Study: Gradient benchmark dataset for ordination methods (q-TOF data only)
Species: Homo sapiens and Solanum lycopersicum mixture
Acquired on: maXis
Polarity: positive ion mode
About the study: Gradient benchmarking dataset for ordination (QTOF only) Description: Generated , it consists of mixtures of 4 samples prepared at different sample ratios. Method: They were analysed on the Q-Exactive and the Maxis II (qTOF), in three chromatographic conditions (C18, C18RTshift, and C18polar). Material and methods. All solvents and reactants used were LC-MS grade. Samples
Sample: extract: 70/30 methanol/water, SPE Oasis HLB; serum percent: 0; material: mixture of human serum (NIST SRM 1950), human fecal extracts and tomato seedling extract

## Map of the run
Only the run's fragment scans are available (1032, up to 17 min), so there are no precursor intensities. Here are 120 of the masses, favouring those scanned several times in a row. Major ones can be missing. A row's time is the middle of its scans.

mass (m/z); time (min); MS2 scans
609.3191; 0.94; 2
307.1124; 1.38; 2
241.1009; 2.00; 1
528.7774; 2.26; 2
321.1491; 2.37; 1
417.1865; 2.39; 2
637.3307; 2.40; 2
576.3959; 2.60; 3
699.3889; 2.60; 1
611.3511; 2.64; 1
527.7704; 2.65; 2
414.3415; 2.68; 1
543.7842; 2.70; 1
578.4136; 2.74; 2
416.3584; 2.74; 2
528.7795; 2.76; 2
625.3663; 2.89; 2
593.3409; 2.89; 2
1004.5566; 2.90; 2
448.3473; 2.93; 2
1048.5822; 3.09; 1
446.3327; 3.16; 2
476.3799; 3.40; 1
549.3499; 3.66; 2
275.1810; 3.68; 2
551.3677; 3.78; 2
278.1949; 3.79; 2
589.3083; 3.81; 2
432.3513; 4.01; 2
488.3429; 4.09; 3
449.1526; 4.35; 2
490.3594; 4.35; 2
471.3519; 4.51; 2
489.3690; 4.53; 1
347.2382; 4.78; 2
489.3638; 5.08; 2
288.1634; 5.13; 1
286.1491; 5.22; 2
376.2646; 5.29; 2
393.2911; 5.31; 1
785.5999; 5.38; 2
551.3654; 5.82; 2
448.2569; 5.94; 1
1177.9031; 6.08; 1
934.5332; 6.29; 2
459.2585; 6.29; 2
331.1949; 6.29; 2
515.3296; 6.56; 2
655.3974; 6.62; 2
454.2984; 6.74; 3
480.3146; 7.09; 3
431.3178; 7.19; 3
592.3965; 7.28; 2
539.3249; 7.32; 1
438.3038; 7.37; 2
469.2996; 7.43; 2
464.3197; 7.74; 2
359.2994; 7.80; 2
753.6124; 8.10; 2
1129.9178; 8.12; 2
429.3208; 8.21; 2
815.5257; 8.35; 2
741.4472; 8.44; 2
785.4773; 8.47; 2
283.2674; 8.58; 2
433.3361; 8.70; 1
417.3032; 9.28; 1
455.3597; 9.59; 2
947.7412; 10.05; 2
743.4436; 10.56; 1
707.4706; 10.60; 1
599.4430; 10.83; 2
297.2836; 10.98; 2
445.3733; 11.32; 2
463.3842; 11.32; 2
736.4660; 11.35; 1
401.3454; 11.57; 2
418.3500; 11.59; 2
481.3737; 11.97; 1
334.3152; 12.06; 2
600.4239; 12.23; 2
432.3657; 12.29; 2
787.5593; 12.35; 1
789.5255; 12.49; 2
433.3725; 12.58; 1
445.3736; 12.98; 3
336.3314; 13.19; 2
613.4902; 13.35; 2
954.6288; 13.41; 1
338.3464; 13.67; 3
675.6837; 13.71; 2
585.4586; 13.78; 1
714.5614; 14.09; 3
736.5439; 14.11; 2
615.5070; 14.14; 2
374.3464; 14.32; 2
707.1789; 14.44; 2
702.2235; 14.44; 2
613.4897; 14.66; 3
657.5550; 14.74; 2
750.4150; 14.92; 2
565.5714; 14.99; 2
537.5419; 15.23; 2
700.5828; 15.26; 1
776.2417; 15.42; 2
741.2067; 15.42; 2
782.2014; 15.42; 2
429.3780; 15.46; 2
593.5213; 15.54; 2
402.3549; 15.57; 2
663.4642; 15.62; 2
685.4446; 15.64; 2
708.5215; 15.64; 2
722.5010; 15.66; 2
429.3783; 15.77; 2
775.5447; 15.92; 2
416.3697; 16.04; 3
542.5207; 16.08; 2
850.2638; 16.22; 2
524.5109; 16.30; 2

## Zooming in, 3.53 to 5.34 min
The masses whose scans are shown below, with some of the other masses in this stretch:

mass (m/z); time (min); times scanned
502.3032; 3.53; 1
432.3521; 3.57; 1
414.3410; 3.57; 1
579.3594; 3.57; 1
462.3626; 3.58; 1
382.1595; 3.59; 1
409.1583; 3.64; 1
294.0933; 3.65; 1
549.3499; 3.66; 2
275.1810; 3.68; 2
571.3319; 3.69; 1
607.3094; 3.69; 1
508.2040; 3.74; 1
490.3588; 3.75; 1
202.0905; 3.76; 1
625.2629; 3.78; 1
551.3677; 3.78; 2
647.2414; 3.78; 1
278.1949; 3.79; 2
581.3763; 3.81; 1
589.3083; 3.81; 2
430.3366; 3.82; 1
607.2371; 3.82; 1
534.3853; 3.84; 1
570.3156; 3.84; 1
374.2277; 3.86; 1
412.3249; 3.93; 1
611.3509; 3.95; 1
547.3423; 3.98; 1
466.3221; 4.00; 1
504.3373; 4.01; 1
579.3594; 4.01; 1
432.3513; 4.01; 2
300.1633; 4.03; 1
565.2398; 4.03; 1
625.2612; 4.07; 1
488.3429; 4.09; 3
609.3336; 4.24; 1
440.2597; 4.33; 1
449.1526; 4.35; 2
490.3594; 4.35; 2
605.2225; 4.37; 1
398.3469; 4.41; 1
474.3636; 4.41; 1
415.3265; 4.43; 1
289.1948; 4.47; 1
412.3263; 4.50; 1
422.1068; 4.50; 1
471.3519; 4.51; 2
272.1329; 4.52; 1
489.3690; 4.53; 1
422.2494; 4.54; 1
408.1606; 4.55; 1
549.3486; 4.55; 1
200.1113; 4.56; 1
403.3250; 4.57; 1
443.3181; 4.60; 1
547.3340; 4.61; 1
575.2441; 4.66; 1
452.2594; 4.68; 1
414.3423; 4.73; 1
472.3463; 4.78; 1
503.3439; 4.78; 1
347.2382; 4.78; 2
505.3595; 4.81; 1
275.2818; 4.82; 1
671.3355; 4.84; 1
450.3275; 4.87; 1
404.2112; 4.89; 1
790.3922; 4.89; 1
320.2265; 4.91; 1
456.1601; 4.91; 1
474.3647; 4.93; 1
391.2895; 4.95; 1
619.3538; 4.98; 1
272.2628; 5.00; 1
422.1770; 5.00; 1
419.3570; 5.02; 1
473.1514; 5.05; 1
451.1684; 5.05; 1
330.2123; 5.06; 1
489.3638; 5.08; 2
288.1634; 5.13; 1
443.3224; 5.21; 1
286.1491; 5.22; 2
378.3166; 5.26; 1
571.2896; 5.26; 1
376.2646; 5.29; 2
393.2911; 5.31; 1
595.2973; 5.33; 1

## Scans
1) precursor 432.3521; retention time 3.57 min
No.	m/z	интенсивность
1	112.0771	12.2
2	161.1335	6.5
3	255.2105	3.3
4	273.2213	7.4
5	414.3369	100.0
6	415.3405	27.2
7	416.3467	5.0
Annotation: Tentatively CC1CNC2C(C)C3C(CC4C5CCC6CC(O)CCC6(C)C5CCC43C)OC2(O)C1 or a related isomer (C27H45NO3, [M+H]+). Estimated probability 0.51. Likely class: Steroids and steroid derivatives.
Assigned peaks:
m/z 112.0771 C6H10NO+
m/z 161.1335 C12H17+
m/z 273.2213 C19H29O+
m/z 414.3369 C27H44NO2+ (loss of H2O)
Ranked candidates for C27H45NO3 [M+H]+:
0.24 CC1CNC2C(C)C3C(CC4C5CCC6CC(O)CCC6(C)C5CCC43C)OC2(O)C1
0.06 CC1CNC2(CC1O)OC1CC3C4CCC5CC(O)CCC5(C)C4CCC3(C)C1C2C
0.03 Peimine, CC1CCC2N(C1)CC1C3CC4C(CC(O)C5CC(O)CCC54C)C3CCC1C2(C)O
0.67 none of these

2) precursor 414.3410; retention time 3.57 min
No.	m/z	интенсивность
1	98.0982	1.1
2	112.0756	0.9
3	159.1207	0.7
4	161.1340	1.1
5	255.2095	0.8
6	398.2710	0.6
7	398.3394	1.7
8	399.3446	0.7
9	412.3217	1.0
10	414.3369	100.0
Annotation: Ion formula probably C27H44NO2+. A better scan would help confirm this.

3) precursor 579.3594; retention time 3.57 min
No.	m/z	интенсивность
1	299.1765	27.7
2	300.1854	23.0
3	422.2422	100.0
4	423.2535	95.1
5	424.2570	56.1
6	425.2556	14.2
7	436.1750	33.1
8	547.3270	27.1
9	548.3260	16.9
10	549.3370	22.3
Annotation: Ion formula probably C33H47N4O5+. Estimated probability 0.59.
Assigned peaks:
m/z 422.2422 C25H32N3O3+
m/z 423.2535 C27H35O4+
m/z 424.2570 C25H34N3O3+
m/z 547.3270 C32H43N4O4+ (loss of CH4O)

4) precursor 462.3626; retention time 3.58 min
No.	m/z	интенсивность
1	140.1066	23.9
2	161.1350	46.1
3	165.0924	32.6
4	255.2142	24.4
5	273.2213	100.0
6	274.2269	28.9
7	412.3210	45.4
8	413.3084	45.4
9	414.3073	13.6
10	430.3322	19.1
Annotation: Ion formula probably C28H48NO4+. A better scan would help confirm this. Estimated probability 0.81.
Assigned peaks:
m/z 140.1066 C8H14NO+
m/z 165.0924 C10H13O2+
m/z 273.2213 C19H29O+
m/z 412.3210 C27H42NO2+
m/z 413.3084 C27H41O3+
m/z 430.3322 C27H44NO3+ (loss of CH4O)

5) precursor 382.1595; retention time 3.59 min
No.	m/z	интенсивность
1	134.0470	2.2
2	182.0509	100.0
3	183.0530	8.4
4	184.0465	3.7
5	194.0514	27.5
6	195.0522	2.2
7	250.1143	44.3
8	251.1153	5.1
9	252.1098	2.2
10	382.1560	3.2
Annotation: [M+H]+ of C16H23N5O4S, probably CSc1nc(NCC=C(C)C)c2ncn(C3OC(CO)C(O)C3O)c2n1. Estimated probability 0.74.
Assigned peaks:
m/z 250.1143 C11H16N5S+
m/z 382.1560 precursor
Ranked candidates for C16H23N5O4S [M+H]+:
0.74 CSc1nc(NCC=C(C)C)c2ncn(C3OC(CO)C(O)C3O)c2n1
0.26 none of these

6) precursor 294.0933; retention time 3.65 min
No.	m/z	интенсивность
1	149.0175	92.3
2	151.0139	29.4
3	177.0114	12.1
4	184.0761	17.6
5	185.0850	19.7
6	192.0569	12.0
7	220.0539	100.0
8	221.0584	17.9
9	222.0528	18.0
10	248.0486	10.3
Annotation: Ion formula probably C15H17ClNO3+. Estimated probability 0.65.
Assigned peaks:
m/z 151.0139 C5H8ClO3+
m/z 177.0114 C10H6ClO+
m/z 184.0761 C12H10NO+
m/z 192.0569 C11H11ClN+
m/z 220.0539 C12H11ClNO+ (loss of C3H6O2)
m/z 248.0486 C13H11ClNO2+ (loss of C2H6O)

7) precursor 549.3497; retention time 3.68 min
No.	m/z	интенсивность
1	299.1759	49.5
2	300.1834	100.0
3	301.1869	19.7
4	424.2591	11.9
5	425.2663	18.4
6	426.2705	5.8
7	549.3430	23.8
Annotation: Likely formula C32H44N4O4 ([M+H]+, ion C32H45N4O4+). Estimated probability 0.88. Likely class: Tetrapyrroles and derivatives. A better scan would help confirm this.
Assigned peaks:
m/z 425.2663 C27H37O4+
m/z 549.3430 precursor

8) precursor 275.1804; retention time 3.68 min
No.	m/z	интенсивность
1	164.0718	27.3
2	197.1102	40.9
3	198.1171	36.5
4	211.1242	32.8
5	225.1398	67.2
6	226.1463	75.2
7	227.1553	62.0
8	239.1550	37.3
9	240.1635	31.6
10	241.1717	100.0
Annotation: Probably not a sample metabolite as such: calcium adduct ion, CaC13H28N2Na+. Estimated probability 0.65.

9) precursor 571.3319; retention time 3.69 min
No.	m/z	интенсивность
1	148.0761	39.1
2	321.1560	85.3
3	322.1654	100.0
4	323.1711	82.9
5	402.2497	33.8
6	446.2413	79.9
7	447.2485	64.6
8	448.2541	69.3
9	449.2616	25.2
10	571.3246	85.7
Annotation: Elutes with scan 7, and the two masses fit one molecule, C32H44N4O4, as [M+H]+ there and [M+Na]+ here. The ion is then C32H44N4NaO4+.
Assigned peaks:
m/z 148.0761 C9H10NO+
m/z 571.3246 precursor

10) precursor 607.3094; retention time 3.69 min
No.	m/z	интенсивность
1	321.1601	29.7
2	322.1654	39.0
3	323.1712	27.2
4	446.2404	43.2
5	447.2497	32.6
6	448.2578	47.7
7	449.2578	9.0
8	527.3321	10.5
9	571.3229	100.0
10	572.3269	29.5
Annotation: Ion formula probably C33H43N4O7+. A better scan would help confirm this. Estimated probability 0.61.
Assigned peaks:
m/z 322.1654 C17H24NO5+
m/z 323.1712 C15H23N4O4+
m/z 448.2578 C27H34N3O3+

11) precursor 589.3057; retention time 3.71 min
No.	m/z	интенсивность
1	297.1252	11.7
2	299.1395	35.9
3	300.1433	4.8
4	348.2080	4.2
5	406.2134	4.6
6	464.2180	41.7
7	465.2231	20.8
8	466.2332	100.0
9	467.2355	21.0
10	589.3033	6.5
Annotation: Likely formula C33H40N4O6 ([M+H]+, ion C33H41N4O6+). A better scan would help confirm this. Estimated probability 0.76.
Assigned peaks:
m/z 348.2080 C22H26N3O+
m/z 589.3033 precursor
Ranked candidates for C33H40N4O6 [M+H]+:
0.10 CC=C1C(=CC2=NC(=Cc3[nH]c(CC4NC(=O)C(CC)=C4C)c(C)c3CCC(=O)O)C(CCC(=O)O)=C2C)NC(=O)C1C (in silico)
0.90 none of these

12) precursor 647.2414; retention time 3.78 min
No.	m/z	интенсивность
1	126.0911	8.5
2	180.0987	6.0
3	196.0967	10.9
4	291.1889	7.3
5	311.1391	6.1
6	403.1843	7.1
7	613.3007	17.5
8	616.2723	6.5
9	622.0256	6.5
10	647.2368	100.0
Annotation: Ion formula probably C36H36N2NaO8+. Another ion of the same compound would help confirm this. Estimated probability 0.69.
Assigned peaks:
m/z 126.0911 C7H12NO+
m/z 180.0987 C8H15NNaO2+
m/z 196.0967 C10H14NO3+
m/z 647.2368 precursor

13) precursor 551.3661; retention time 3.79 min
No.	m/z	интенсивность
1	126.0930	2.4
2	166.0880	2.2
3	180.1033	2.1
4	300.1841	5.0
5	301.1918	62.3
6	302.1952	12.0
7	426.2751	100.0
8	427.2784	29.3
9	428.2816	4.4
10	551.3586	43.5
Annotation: Ion formula probably C32H47N4O4+. Estimated probability 0.50.

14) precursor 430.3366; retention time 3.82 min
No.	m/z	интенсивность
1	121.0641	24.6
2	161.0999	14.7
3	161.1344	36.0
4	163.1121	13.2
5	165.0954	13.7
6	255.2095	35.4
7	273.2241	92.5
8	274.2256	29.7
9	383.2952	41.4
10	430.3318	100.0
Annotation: Likely formula C27H43NO3 ([M+H]+, ion C27H44NO3+). Estimated probability 0.71.
Assigned peaks:
m/z 121.0641 C8H9O+
m/z 163.1121 C11H15O+
m/z 255.2095 C19H27+
m/z 273.2241 C19H29O+
m/z 383.2952 C26H39O2+ (loss of CH5NO)
m/z 430.3318 precursor

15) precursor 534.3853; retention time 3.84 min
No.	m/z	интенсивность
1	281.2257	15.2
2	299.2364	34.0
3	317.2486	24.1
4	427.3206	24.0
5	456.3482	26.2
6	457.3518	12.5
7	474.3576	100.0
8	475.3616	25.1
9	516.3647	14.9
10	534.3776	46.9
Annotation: Likely formula C31H51NO6 ([M+H]+, ion C31H52NO6+). Estimated probability 0.73.
Assigned peaks:
m/z 281.2257 C21H29+
m/z 299.2364 C21H31O+
m/z 317.2486 C21H33O2+
m/z 427.3206 C28H43O3+
m/z 456.3482 C29H46NO3+ (loss of C2H6O3)
m/z 474.3576 C29H48NO4+ (loss of C2H4O2)
m/z 516.3647 C31H50NO5+ (loss of H2O)
m/z 534.3776 precursor

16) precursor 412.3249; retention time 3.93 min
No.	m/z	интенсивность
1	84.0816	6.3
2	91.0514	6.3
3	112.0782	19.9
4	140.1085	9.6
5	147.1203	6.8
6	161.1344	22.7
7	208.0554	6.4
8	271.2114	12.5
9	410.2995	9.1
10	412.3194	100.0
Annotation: Ion formula probably C27H42NO2+. A better scan would help confirm this.

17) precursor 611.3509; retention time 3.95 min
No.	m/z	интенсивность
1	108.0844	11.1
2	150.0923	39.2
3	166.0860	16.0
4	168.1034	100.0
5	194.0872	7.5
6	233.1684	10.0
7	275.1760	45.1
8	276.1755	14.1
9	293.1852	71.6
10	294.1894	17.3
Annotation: Likely formula C33H46N4O7 ([M+H]+, ion C33H47N4O7+). Estimated probability 0.82. Likely class: Tetrapyrroles and derivatives.
Assigned peaks:
m/z 150.0923 C9H12NO+
m/z 166.0860 C9H12NO2+
m/z 168.1034 C9H14NO2+
m/z 276.1755 C20H22N+

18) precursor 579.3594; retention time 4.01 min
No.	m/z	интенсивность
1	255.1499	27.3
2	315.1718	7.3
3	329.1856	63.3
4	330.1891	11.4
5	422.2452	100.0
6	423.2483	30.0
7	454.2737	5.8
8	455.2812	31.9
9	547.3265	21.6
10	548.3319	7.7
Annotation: Likely formula C33H46N4O5 ([M+H]+, ion C33H47N4O5+). Estimated probability 0.71.
Assigned peaks:
m/z 255.1499 C16H19N2O+
m/z 455.2812 C28H39O5+
m/z 547.3265 C32H43N4O4+ (loss of CH4O)

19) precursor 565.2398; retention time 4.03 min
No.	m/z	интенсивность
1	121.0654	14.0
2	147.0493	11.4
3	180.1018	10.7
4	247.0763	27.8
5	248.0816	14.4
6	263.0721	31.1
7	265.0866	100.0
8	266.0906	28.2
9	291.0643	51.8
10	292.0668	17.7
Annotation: Ion formula probably C34H33N2O6+. A better scan would help confirm this. Estimated probability 0.71.
Assigned peaks:
m/z 121.0654 C8H9O+
m/z 180.1018 C10H14NO2+
m/z 247.0763 C17H11O2+
m/z 263.0721 C17H11O3+
m/z 265.0866 C17H13O3+
Ranked candidates for C34H32N2O6 [M+H]+:
0.42 O=C(C=Cc1ccc2c(c1)C(C(=O)NCCc1ccc(O)cc1)C(c1ccc(O)cc1)O2)NCCc1ccc(O)cc1
0.58 none of these

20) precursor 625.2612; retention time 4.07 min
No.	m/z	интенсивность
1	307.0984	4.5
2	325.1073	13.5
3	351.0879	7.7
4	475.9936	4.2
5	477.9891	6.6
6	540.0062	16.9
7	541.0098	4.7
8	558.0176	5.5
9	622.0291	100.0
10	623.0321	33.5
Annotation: Ion formula probably C36H37N2O8+. Some main peaks are unassigned, so the spectrum may be mixed.

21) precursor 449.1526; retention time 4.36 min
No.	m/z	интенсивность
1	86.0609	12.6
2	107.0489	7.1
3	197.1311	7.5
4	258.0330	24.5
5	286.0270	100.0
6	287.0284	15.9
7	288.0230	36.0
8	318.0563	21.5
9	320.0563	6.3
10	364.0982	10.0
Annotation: Likely formula C22H25ClN2O6 ([M+H]+, ion C22H26ClN2O6+). A better scan would help confirm this. Estimated probability 0.74.
Assigned peaks:
m/z 86.0609 C4H8NO+
m/z 107.0489 C7H7O+
m/z 197.1311 C15H17+
m/z 258.0330 C14H9ClNO2+
m/z 286.0270 C15H9ClNO3+
Ranked candidates for C22H25ClN2O6 [M+H]+:
0.16 CCOC(=O)c1c(COCCNC(C)=O)nc(C)c(C(=O)OC)c1-c1ccccc1Cl (in silico)
0.84 none of these

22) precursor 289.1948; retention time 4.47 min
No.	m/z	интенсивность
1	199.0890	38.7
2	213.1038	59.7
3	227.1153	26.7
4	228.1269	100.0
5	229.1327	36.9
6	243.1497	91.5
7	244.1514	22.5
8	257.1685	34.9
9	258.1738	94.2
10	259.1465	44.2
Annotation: Likely formula C17H24N2O2 ([M+H]+, ion C17H25N2O2+). Estimated probability 0.73.
Assigned peaks:
m/z 227.1153 C14H15N2O+
m/z 243.1497 C15H19N2O+ (loss of C2H6O)
m/z 259.1465 C15H19N2O2+ (loss of C2H6)

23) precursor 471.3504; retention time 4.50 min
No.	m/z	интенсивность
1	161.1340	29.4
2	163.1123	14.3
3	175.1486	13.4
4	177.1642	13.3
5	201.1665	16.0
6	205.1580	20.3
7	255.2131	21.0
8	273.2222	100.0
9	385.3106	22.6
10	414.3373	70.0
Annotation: Likely formula C30H46O4 ([M+H]+, ion C30H47O4+). Estimated probability 0.82. Likely class: Prenol lipids.
Assigned peaks:
m/z 161.1340 C12H17+
m/z 163.1123 C11H15O+
m/z 175.1486 C13H19+
m/z 177.1642 C13H21+
m/z 205.1580 C14H21O+
m/z 255.2131 C19H27+
m/z 273.2222 C19H29O+
m/z 385.3106 C26H41O2+ (loss of C4H6O2)
Ranked candidates:
0.12 Gypsogenin, CC1(C)CCC2(C(=O)O)CCC3(C)C(=CCC4C5(C)CCC(O)C(C)(C=O)C5CCC43C)C2C1 as [M+H]+
0.11 Lantic acid, CC1CCC2(C(=O)O)CCC3(C)C(=CCC4C56CCC(O)(OC5)C(C)(C)C6CCC43C)C2C1C as [M+H]+
0.08 euscaphic acid, CC1CCC2(C(=O)O)CCC3(C)C(=CCC4C5(C)CC(O)C(O)C(C)(C)C5CCC43C)C2C1(C)O as [M+H-H2O]+
0.05 Lantanolic acid, CC1(C)CCC2(C(=O)O)CCC3(C)C(=CCC4C56CCC(O)(OC5)C(C)(C)C6CCC43C)C2C1 as [M+H]+
0.64 none of these

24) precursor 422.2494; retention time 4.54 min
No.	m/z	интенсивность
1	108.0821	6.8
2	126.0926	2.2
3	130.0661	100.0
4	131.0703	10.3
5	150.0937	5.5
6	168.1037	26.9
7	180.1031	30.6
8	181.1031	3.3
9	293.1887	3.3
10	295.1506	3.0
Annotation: Likely formula C25H31N3O3 ([M+H]+, ion C25H32N3O3+). Estimated probability 0.90.
Assigned peaks:
m/z 108.0821 C7H10N+
m/z 130.0661 C9H8N+
m/z 168.1037 C9H14NO2+
m/z 180.1031 C10H14NO2+

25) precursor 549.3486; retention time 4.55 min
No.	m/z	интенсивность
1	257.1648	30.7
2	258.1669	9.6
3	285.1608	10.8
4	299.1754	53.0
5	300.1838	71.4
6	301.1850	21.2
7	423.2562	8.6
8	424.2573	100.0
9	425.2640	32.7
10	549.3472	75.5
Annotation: Ion formula probably C32H45N4O4+. Estimated probability 0.62.
Assigned peaks:
m/z 257.1648 C16H21N2O+
m/z 299.1754 C18H23N2O2+
m/z 424.2573 C25H34N3O3+
m/z 425.2640 C27H37O4+
m/z 549.3472 precursor

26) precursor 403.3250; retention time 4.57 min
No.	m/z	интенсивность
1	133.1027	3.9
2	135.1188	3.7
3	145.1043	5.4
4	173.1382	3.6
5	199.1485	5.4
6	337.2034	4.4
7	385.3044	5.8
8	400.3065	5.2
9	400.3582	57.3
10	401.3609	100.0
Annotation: Composition C26H43O3+; not identified further. A better scan would help confirm this. Some main peaks are unassigned, so the spectrum may be mixed.

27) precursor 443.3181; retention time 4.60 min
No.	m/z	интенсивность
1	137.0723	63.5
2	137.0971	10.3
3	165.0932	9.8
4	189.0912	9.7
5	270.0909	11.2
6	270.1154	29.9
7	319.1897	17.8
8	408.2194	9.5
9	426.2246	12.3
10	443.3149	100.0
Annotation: Ion formula probably C26H44NaO4+. Another ion of the same compound would help confirm this.

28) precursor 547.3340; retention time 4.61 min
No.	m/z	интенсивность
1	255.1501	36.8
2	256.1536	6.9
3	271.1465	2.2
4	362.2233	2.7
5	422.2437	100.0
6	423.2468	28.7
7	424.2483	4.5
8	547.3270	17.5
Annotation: Likely formula C32H42N4O4 ([M+H]+, ion C32H43N4O4+). Estimated probability 0.80. Likely class: Tetrapyrroles and derivatives.
Assigned peaks:
m/z 255.1501 C16H19N2O+
m/z 547.3270 precursor

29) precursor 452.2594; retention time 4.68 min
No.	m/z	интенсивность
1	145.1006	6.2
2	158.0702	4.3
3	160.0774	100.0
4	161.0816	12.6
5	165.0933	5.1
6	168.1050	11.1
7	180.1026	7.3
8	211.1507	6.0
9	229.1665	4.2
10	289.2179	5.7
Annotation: Ion formula probably C26H34N3O4+. A better scan would help confirm this. Estimated probability 0.57.
Assigned peaks:
m/z 145.1006 C11H13+
m/z 158.0702 C9H8N3+
m/z 160.0774 C10H10NO+
m/z 180.1026 C10H14NO2+
m/z 289.2179 C19H29O2+

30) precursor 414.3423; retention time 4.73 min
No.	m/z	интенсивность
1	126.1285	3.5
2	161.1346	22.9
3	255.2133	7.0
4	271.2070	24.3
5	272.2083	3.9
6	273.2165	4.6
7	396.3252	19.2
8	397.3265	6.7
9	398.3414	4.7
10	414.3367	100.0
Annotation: [M+H]+ of C27H43NO2; best candidate, uncertain: Solasodine, CC1CCC2(NC1)OC1CC3C4CC=C5CC(O)CCC5(C)C4CCC3(C)C1C2C. Estimated probability 0.59. Likely class: Steroids and steroid derivatives.
Assigned peaks:
m/z 126.1285 C8H16N+
m/z 255.2133 C19H27+
m/z 271.2070 C19H27O+
m/z 396.3252 C27H42NO+ (loss of H2O)
m/z 414.3367 precursor
Ranked candidates for C27H43NO2 [M+H]+:
0.59 Solasodine, CC1CCC2(NC1)OC1CC3C4CC=C5CC(O)CCC5(C)C4CCC3(C)C1C2C
0.06 CC1CCC2(NC1)OC1CC3C4CCC5CCC=C(O)C5(C)C4CCC3(C)C1C2C
0.35 none of these

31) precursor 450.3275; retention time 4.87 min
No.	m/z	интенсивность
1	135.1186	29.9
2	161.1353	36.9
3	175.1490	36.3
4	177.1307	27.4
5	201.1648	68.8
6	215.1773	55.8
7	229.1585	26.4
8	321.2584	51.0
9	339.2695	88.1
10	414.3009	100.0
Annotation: [M+H]+ of C26H43NO5; best candidate, uncertain: Glycoursodeoxycholic acid, CC(CCC(=O)NCC(=O)O)C1CCC2C3C(O)CC4CC(O)CCC4(C)C3CCC12C. Estimated probability 0.67.
Assigned peaks:
m/z 135.1186 C10H15+
m/z 175.1490 C13H19+
m/z 201.1648 C15H21+
m/z 215.1773 C16H23+
m/z 229.1585 C16H21O+
m/z 321.2584 C24H33+
m/z 339.2695 C24H35O+
m/z 414.3009 C26H40NO3+ (loss of 2 H2O)
Ranked candidates for C26H43NO5 [M+H]+:
0.67 Glycoursodeoxycholic acid, CC(CCC(=O)NCC(=O)O)C1CCC2C3C(O)CC4CC(O)CCC4(C)C3CCC12C
0.03 glycodeoxycholic acid, CC(CCC(=O)NCC(=O)O)C1CCC2C3CCC4CC(O)CCC4(C)C3CC(O)C12C
0.30 none of these

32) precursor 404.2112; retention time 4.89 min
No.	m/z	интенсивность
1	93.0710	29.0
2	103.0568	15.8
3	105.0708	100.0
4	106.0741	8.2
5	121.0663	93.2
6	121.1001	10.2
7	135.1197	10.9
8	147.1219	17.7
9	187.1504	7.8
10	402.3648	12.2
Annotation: Ion formula probably C23H26N5O2+. Estimated probability 0.54.
Assigned peaks:
m/z 93.0710 C7H9+
m/z 105.0708 C8H9+
m/z 121.0663 C8H9O+
m/z 121.1001 C9H13+

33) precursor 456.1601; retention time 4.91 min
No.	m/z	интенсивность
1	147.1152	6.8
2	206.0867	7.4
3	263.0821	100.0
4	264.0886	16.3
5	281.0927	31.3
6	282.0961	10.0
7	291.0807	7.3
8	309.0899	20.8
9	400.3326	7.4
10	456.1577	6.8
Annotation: Likely formula C26H21N3O5 ([M+H]+, ion C26H22N3O5+). Estimated probability 0.88.
Assigned peaks:
m/z 263.0821 C16H11N2O2+
m/z 264.0886 C13H14NO5+
m/z 456.1577 precursor
Ranked candidates for C26H21N3O5 [M+H]+:
0.21 O=C(NC(Cc1ccccc1)C(=O)O)c1cc2c([nH]c3ccccc32)c(-c2ccc(CO)o2)n1 (in silico)
0.79 none of these

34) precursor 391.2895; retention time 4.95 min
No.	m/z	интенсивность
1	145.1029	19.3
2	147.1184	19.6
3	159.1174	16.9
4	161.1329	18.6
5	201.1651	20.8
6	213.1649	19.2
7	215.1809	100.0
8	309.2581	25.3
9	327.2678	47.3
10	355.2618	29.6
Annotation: Likely formula C24H38O4 ([M+H]+, ion C24H39O4+). Estimated probability 0.84.
Assigned peaks:
m/z 145.1029 C11H13+
m/z 147.1184 C11H15+
m/z 159.1174 C12H15+
m/z 161.1329 C12H17+
m/z 201.1651 C15H21+
m/z 213.1649 C16H21+
m/z 215.1809 C16H23+
m/z 309.2581 C23H33+
m/z 327.2678 C23H35O+ (loss of CH2O2 + H2O)
m/z 355.2618 C24H35O2+ (loss of 2 H2O)

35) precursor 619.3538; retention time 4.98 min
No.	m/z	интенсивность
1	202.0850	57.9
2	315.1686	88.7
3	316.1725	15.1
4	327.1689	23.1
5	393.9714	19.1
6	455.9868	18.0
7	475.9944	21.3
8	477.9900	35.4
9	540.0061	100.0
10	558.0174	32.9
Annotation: Ion formula probably C33H48N4NaO6+. A better scan would help confirm this. Some main peaks are unassigned, so the spectrum may be mixed.

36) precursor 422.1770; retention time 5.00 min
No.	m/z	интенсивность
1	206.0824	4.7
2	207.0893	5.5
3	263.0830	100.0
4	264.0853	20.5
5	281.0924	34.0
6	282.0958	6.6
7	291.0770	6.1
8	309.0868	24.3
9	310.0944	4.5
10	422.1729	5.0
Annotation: Likely formula C23H23N3O5 ([M+H]+, ion C23H24N3O5+). Estimated probability 0.88.
Assigned peaks:
m/z 206.0824 C11H12NO3+
m/z 281.0924 C16H13N2O3+
m/z 309.0868 C17H13N2O4+
m/z 422.1729 precursor
Ranked candidates for C23H23N3O5 [M+H]+:
0.11 CC(C)CC(NC(=O)c1cc2c([nH]c3ccccc32)c(-c2ccc(CO)o2)n1)C(=O)O (in silico)
0.08 CCC(C)C(NC(=O)c1cc2c([nH]c3ccccc32)c(-c2ccc(CO)o2)n1)C(=O)O (in silico)
0.81 none of these

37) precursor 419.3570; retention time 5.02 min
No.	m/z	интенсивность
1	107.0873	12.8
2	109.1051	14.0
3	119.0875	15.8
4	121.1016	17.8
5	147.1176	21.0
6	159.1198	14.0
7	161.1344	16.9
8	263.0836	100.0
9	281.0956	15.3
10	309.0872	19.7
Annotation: Ion formula probably C27H47O3+. Some main peaks are unassigned, so the spectrum may be mixed.

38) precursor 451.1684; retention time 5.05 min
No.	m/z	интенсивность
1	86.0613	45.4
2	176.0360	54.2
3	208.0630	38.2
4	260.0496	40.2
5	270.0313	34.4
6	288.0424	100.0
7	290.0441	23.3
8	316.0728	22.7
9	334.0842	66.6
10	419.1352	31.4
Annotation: Likely formula C22H27ClN2O6 ([M+H]+, ion C22H28ClN2O6+). Estimated probability 0.96.
Assigned peaks:
m/z 86.0613 C4H8NO+
m/z 260.0496 C14H11ClNO2+
m/z 288.0424 C15H11ClNO3+
m/z 316.0728 C17H15ClNO3+
m/z 334.0842 C17H17ClNO4+
m/z 419.1352 C21H24ClN2O5+ (loss of CH4O)
Ranked candidates for C22H27ClN2O6 [M+H]+:
0.52 N-acetylamlodipine, CCOC(=O)C1=C(COCCNC(C)=O)NC(C)=C(C(=O)OC)C1c1ccccc1Cl
0.48 none of these

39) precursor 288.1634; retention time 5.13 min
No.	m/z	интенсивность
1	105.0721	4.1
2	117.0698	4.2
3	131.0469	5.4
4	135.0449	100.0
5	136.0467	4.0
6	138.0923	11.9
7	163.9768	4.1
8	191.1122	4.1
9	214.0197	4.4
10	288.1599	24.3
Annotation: [M+H]+ of C17H21NO3; best candidate, uncertain: Piperanine, O=C(C=CCCc1ccc2c(c1)OCO2)N1CCCCC1. Estimated probability 0.68.
Assigned peaks:
m/z 117.0698 C9H9+
m/z 135.0449 C8H7O2+
m/z 138.0923 C8H12NO+
m/z 288.1599 precursor
Ranked candidates for C17H21NO3 [M+H]+:
0.68 Piperanine, O=C(C=CCCc1ccc2c(c1)OCO2)N1CCCCC1
0.32 none of these

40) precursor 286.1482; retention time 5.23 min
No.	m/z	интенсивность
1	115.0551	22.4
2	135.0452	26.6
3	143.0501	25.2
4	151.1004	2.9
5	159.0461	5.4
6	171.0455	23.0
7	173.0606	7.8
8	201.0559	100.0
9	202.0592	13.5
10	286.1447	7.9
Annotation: Composition C17H20NO3+; not identified further. Estimated probability 1.00.
Assigned peaks:
m/z 115.0551 C9H7+
m/z 135.0452 C8H7O2+
m/z 143.0501 C10H7O+
m/z 171.0455 C11H7O2+
m/z 173.0606 C11H9O2+
m/z 201.0559 C12H9O3+ (loss of C5H11N)
m/z 286.1447 precursor

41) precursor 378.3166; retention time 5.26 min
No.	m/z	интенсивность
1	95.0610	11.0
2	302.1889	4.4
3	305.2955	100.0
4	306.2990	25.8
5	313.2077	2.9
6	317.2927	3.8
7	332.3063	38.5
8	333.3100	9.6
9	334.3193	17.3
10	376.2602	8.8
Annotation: Likely formula C22H39N3O2 ([M+H]+, ion C22H40N3O2+). Estimated probability 0.95.
Assigned peaks:
m/z 95.0610 C5H7N2+
m/z 305.2955 C20H37N2+ (loss of C2H3NO2)
m/z 332.3063 C21H38N3+ (loss of CH2O2)
m/z 334.3193 C21H40N3+ (loss of CO2)
Ranked candidates for C22H39N3O2 [M+H]+:
0.19 CCCCCCCCCCCCCCCC1NC(C(=O)O)Cc2[nH]cnc21 (in silico)
0.81 none of these

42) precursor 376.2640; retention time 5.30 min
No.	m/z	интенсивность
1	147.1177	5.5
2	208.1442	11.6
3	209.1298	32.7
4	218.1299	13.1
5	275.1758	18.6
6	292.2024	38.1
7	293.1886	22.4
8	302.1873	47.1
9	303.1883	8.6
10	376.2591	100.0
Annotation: Tentatively CC(C)(C)C(=O)Nc1cc(NC(=O)C(C)(C)C)cc(NC(=O)C(C)(C)C)c1 or a related isomer (C21H33N3O3, [M+H]+). Estimated probability 0.52.
Assigned peaks:
m/z 147.1177 C11H15+
m/z 208.1442 C11H18N3O+
m/z 209.1298 C11H17N2O2+
m/z 218.1299 C12H16N3O+
m/z 275.1758 C16H23N2O2+
m/z 302.1873 C17H24N3O2+ (loss of C4H10O)
m/z 376.2591 precursor
Ranked candidates for C21H33N3O3 [M+H]+:
0.40 CC(C)(C)C(=O)Nc1cc(NC(=O)C(C)(C)C)cc(NC(=O)C(C)(C)C)c1
0.60 none of these

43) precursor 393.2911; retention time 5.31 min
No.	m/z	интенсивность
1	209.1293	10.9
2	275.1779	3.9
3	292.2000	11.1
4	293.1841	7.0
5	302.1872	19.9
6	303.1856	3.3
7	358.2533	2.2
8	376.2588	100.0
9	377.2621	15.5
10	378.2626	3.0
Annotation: Comes out with scan 42, and the two masses fit one molecule, C21H33N3O3, as [M+H]+ there and [M+NH4]+ here. Tentatively CC(C)(C)C(=O)Nc1cc(NC(=O)C(C)(C)C)cc(NC(=O)C(C)(C)C)c1 or a related isomer (C21H33N3O3, [M+NH4]+). Estimated probability 0.52. Likely class: Benzene and substituted derivatives.
Assigned peaks:
m/z 209.1293 C11H17N2O2+
m/z 292.2000 C16H26N3O2+
m/z 293.1841 C16H25N2O3+
m/z 376.2588 C21H34N3O3+ (loss of NH3)
Ranked candidates for C21H33N3O3 [M+NH4]+:
0.39 CC(C)(C)C(=O)Nc1cc(NC(=O)C(C)(C)C)cc(NC(=O)C(C)(C)C)c1
0.05 N-[3,5-bis(2-methylbutanoylamino)phenyl]-2-methylbutanamide, CCC(C)C(=O)Nc1cc(NC(=O)C(C)CC)cc(NC(=O)C(C)CC)c1
0.56 none of these

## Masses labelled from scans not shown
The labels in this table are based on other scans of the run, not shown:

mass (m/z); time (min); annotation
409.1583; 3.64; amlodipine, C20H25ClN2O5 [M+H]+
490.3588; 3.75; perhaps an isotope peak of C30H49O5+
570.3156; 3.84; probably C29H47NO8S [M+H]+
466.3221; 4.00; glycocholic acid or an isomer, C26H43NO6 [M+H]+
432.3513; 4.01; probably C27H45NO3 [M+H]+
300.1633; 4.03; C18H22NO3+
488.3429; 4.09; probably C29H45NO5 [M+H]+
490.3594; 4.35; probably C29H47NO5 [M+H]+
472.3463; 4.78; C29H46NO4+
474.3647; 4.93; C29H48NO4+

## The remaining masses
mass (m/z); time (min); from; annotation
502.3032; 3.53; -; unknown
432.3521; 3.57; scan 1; tentatively CC1CNC2C(C)C3C(CC4C5CCC6CC(O)CCC6(C)C5CCC43C)OC2(O)C1 or an isomer, C27H45NO3 [M+H]+
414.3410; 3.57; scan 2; tentatively C27H44NO2+
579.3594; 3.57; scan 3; tentatively C33H47N4O5+
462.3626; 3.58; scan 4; tentatively C28H48NO4+
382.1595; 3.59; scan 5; likely CSc1nc(NCC=C(C)C)c2ncn(C3OC(CO)C(O)C3O)c2n1, C16H23N5O4S [M+H]+
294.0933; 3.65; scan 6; tentatively C15H17ClNO3+
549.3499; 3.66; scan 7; probably C32H44N4O4 [M+H]+
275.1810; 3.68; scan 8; probably a calcium adduct ion
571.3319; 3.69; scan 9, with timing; probably [M+Na]+ of the molecule that gives 549.3499 (C32H44N4O4)
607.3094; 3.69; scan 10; tentatively C33H43N4O7+
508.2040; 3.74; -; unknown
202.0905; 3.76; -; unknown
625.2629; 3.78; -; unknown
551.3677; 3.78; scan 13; tentatively C32H47N4O4+
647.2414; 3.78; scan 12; tentatively C36H36N2NaO8+
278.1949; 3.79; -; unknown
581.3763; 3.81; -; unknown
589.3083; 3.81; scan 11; probably C33H40N4O6 [M+H]+
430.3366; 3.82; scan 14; probably C27H43NO3 [M+H]+
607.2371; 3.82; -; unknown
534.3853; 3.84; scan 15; probably C31H51NO6 [M+H]+
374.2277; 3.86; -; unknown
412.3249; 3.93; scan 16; tentatively C27H42NO2+
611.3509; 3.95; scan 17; probably C33H46N4O7 [M+H]+
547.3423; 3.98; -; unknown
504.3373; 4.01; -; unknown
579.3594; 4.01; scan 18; probably C33H46N4O5 [M+H]+
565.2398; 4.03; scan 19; tentatively C34H33N2O6+
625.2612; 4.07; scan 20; tentatively C36H37N2O8+ (the spectrum may be mixed)
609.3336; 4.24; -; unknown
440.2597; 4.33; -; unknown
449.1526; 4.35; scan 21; probably C22H25ClN2O6 [M+H]+
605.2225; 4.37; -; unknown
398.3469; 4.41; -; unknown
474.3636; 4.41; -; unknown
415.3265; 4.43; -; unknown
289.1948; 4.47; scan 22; probably C17H24N2O2 [M+H]+
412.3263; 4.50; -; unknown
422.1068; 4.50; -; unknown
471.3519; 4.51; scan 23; probably C30H46O4 [M+H]+
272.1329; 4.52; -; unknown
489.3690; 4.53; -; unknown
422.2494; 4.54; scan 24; probably C25H31N3O3 [M+H]+
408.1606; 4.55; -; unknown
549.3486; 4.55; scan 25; tentatively C32H45N4O4+
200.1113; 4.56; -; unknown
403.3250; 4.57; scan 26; probably C26H43O3+ (the spectrum may be mixed)
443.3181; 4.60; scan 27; tentatively C26H44NaO4+
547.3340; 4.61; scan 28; probably C32H42N4O4 [M+H]+
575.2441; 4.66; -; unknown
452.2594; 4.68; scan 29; tentatively C26H34N3O4+
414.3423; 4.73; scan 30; tentatively Solasodine, C27H43NO2 [M+H]+
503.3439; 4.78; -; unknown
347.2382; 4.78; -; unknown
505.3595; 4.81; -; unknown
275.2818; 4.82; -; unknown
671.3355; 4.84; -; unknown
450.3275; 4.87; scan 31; tentatively Glycoursodeoxycholic acid, C26H43NO5 [M+H]+
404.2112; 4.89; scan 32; tentatively C23H26N5O2+
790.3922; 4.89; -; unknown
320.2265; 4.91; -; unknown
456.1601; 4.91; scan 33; probably C26H21N3O5 [M+H]+
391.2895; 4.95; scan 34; probably C24H38O4 [M+H]+
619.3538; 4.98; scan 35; tentatively C33H48N4NaO6+ (the spectrum may be mixed)
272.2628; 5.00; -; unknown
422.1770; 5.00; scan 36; probably C23H23N3O5 [M+H]+
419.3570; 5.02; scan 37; tentatively C27H47O3+ (the spectrum may be mixed)
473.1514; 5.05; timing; probably [M+Na]+ of the molecule that gives 451.1684 (C22H27ClN2O6)
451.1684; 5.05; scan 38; probably C22H27ClN2O6 [M+H]+
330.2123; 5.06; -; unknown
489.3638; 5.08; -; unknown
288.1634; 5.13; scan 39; tentatively Piperanine, C17H21NO3 [M+H]+
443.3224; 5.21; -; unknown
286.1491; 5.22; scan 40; C17H20NO3+
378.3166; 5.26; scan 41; probably C22H39N3O2 [M+H]+
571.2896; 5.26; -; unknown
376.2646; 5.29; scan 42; tentatively CC(C)(C)C(=O)Nc1cc(NC(=O)C(C)(C)C)cc(NC(=O)C(C)(C)C)c1 or an isomer, C21H33N3O3 [M+H]+, usually a lab contaminant
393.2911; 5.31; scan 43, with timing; probably [M+NH4]+ of the molecule that gives 376.2646 (C21H33N3O3), usually a lab contaminant
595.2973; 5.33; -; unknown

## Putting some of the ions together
- At 3.66 min, 2 masses probably come from one molecule, C32H44N4O4: 549.3499 [M+H]+ and 571.3319 [M+Na]+.
- At 5.05 min, 2 masses probably come from one molecule, C22H27ClN2O6: 451.1684 [M+H]+ and 473.1514 [M+Na]+.
- At 5.29 min, 2 masses probably come from one molecule, tentatively CC(C)(C)C(=O)Nc1cc(NC(=O)C(C)(C)C)cc(NC(=O)C(C)(C)C)c1 or an isomer (C21H33N3O3), usually a lab contaminant: 376.2646 [M+H]+ and 393.2911 [M+NH4]+.